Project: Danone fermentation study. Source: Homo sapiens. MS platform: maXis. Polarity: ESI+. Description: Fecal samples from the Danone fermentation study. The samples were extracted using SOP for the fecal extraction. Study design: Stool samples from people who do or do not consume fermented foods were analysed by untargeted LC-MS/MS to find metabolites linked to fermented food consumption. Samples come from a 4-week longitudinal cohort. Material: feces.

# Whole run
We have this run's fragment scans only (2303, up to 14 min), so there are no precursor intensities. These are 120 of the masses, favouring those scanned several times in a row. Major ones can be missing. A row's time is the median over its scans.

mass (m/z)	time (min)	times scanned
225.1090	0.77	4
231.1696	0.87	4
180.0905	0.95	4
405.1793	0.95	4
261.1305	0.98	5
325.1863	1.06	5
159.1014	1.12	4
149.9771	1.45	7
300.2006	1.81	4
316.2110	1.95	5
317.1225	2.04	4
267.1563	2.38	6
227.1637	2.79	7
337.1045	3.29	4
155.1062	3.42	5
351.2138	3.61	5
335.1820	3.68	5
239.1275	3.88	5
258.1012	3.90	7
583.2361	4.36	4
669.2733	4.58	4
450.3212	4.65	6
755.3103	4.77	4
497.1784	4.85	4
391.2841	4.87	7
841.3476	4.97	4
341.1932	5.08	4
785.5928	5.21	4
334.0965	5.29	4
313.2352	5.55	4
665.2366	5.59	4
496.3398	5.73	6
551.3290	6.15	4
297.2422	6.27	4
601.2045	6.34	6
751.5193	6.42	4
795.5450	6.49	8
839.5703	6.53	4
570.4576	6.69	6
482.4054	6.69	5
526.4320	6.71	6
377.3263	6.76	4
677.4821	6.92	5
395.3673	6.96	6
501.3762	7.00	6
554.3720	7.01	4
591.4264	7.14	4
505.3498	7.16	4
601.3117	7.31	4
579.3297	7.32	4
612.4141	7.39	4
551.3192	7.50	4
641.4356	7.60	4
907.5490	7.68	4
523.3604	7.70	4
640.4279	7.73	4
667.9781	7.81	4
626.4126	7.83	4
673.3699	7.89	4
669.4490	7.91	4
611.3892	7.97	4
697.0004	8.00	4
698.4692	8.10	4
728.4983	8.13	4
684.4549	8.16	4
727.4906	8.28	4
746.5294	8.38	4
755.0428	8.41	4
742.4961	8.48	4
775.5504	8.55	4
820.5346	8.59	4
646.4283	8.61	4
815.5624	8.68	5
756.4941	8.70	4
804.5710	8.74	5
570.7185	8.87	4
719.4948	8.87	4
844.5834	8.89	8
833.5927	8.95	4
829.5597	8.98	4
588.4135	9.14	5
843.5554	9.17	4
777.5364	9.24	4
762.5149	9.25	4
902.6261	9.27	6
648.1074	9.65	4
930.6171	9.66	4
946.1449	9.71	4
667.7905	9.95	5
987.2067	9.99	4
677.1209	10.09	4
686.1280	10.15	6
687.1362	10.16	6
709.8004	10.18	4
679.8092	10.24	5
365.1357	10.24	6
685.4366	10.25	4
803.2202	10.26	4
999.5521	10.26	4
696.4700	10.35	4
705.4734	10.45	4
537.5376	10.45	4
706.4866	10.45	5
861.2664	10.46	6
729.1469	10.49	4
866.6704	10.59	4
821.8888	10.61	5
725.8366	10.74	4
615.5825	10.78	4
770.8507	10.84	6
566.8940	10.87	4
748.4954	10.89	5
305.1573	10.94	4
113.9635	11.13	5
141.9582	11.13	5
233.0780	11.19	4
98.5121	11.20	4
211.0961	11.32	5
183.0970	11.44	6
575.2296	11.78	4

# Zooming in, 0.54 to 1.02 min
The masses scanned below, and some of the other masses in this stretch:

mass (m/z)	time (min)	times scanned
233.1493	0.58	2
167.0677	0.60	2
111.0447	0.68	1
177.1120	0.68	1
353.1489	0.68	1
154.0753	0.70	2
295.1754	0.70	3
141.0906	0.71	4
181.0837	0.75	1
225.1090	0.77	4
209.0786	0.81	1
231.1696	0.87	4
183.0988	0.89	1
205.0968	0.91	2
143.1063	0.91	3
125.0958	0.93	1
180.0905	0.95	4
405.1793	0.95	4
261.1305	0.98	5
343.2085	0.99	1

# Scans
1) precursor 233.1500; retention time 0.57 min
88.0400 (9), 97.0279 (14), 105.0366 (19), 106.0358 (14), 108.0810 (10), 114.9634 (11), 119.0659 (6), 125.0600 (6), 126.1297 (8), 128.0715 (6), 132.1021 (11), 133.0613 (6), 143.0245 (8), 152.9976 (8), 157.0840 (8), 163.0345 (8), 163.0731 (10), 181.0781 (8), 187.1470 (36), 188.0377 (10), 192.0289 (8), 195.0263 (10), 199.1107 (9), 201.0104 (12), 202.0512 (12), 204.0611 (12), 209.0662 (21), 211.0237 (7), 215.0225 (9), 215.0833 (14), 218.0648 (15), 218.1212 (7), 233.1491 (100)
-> The ion is C10H21N2O4+. This scan alone may not settle the call.

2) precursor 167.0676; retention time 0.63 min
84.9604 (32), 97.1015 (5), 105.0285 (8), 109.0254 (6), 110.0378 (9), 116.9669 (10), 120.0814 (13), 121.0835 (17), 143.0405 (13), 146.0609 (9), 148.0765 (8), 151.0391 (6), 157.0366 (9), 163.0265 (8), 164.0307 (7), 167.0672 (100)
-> Reads as inorganic or metal-containing ion. This scan alone may not settle the call.

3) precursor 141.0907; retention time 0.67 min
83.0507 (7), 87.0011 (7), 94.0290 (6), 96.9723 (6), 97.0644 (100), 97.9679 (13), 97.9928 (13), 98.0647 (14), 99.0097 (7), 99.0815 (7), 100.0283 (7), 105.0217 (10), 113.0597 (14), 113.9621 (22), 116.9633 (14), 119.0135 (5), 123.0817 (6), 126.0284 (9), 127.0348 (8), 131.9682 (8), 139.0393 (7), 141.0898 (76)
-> The ion is C8H13O2+.
Annotated peaks:
141.0898: C8H13O2+ precursor
113.0597: C6H9O2+ loss of C2H4
97.0644: C6H9O+ loss of C2H4O

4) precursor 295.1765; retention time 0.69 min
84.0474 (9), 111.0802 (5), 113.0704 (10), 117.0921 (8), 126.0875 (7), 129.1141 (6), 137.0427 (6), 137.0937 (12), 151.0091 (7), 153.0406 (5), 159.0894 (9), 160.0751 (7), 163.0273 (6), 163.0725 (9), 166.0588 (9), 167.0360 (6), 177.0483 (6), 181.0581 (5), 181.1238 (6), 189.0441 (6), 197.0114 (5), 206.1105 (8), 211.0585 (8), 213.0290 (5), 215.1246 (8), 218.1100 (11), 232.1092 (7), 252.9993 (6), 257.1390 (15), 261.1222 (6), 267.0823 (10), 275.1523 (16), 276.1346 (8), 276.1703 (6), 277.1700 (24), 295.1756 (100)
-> Small ions: 160.0751 C10H10NO+, 113.0704 C5H9N2O+, 111.0802 C7H11O+. No formula scored well. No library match.

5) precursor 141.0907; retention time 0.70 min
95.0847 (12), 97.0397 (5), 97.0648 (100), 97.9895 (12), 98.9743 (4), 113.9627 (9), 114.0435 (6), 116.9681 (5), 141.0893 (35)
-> The ion is C8H13O2+.
Annotated peaks:
141.0893: C8H13O2+ precursor
97.0648: C6H9O+ loss of C2H4O
95.0847: C7H11+ loss of CH2O2

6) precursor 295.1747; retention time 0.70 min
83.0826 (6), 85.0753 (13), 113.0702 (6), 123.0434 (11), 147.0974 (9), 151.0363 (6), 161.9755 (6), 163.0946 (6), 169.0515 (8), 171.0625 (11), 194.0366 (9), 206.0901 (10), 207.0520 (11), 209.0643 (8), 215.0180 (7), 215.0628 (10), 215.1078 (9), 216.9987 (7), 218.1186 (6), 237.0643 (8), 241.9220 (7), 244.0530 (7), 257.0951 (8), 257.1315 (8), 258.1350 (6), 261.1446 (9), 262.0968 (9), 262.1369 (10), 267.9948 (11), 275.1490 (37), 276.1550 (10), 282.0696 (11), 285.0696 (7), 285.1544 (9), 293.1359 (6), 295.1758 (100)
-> No formula scored well. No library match.

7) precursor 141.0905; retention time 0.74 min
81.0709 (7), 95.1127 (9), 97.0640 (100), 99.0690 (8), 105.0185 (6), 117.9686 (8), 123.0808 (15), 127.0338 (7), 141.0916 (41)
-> Best ion formula, uncertain: C8H13O2+.
Annotated peaks:
141.0916: C8H13O2+ precursor
123.0808: C8H11O+ loss of H2O
97.0640: C6H9O+ loss of C2H4O

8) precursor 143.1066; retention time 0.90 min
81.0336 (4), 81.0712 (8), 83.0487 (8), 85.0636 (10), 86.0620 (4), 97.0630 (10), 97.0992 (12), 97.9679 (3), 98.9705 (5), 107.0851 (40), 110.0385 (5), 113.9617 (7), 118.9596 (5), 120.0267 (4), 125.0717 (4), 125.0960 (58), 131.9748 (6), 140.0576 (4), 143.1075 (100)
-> The ion is C8H15O2+. This scan alone may not settle the call.
Annotated peaks:
143.1075: C8H15O2+ precursor
125.0960: C8H13O+ loss of H2O
107.0851: C8H11+ loss of 2 H2O
83.0487: C5H7O+ loss of C3H8O
81.0336: C5H5O+

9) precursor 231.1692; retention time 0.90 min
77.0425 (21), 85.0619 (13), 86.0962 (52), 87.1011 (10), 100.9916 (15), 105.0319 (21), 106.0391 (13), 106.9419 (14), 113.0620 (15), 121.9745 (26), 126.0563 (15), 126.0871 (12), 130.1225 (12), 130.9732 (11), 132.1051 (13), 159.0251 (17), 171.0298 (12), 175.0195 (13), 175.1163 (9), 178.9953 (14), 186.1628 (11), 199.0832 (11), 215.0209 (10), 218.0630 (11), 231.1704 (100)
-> The ion is C11H23N2O3+. This scan alone may not settle the call.

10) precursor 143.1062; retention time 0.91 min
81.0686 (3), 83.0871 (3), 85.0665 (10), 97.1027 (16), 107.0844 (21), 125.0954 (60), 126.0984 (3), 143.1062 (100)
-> Likely formula C8H14O2 ([M+H]+, ion C8H15O2+). This scan alone may not settle the call.
Possible structures for C8H14O2 [M+H]+ (probability):
0.28 CCCC1CCCC(=O)O1
0.15 gamma-Octanolactone, CCCCC1CCC(=O)O1
0.08 6,7-dimethyloxepan-2-one, CC1CCCC(=O)OC1C
0.49 none of these
Annotated peaks:
143.1062: C8H15O2+ precursor
125.0954: C8H13O+ loss of H2O

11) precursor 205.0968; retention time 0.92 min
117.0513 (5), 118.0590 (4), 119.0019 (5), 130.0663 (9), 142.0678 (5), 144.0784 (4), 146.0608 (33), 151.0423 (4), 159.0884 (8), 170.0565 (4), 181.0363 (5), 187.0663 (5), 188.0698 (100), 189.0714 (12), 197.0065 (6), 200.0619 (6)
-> [M+H]+ of C11H12N2O2, probably Tryptophan, NC(Cc1c[nH]c2ccccc12)C(=O)O. Class: Indoles and derivatives. This scan alone may not settle the call.
Possible structures for C11H12N2O2 [M+H]+ (probability):
0.87 Tryptophan, NC(Cc1c[nH]c2ccccc12)C(=O)O
0.13 none of these
Annotated peaks:
188.0698: C11H10NO2+ loss of NH3
146.0608: C9H8NO+ loss of C2H5NO

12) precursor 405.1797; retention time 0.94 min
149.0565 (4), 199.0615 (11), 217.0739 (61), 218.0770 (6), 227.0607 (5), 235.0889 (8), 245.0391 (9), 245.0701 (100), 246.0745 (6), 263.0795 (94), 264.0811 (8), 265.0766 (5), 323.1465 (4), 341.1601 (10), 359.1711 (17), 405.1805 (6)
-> Best ion formula, uncertain: C24H25N2O4+. This scan alone may not settle the call.
Annotated peaks:
405.1805: C24H25N2O4+ precursor
245.0701: C16H9N2O+
217.0739: C12H11NO3+•

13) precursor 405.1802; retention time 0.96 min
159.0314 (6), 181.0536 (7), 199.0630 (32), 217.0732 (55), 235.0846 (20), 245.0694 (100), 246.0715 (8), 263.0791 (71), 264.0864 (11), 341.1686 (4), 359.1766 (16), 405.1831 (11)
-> Best ion formula, uncertain: C24H25N2O4+. This scan alone may not settle the call.

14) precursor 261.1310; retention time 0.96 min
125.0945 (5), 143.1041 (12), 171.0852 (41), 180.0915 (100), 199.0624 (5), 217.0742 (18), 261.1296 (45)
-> Best ion formula, uncertain: C10H22NaO6+. This ion alone may not settle the call. Much of the strong signal is not assigned to this ion.

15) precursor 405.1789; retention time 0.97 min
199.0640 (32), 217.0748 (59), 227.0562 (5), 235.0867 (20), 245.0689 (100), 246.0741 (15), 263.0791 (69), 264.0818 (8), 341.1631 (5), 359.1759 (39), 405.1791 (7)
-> Best ion formula, uncertain: C24H25N2O4+. This scan alone may not settle the call.

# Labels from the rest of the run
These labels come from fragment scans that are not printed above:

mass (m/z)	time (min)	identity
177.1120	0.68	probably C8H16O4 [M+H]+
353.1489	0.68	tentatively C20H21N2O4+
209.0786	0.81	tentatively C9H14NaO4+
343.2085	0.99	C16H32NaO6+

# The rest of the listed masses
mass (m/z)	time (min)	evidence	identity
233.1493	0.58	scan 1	probably C10H21N2O4+
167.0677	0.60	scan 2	probably an inorganic or metal-containing ion
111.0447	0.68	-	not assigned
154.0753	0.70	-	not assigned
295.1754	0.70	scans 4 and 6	not assigned
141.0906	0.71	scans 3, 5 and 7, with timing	probably [M+H-2H2O]+ of the molecule that gives 177.1120 (C8H16O4)
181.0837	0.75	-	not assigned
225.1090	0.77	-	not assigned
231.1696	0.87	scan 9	probably C11H23N2O3+
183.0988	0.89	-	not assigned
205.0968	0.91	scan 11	likely Tryptophan, C11H12N2O2 [M+H]+
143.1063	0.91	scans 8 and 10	probably C8H14O2 [M+H]+
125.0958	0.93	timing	probably [M+H-H2O]+ of the molecule that gives 143.1063 (C8H14O2)
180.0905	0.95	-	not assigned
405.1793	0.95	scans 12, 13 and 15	tentatively C24H25N2O4+
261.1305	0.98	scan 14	tentatively C10H22NaO6+ (the spectrum may be mixed)

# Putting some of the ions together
- At 0.68 min, 2 masses probably come from one molecule, C8H16O4: 177.1120 [M+H]+ and 141.0906 [M+H-2H2O]+.
- At 0.91 min, 2 masses probably come from one molecule, C8H14O2: 143.1063 [M+H]+ and 125.0958 [M+H-H2O]+.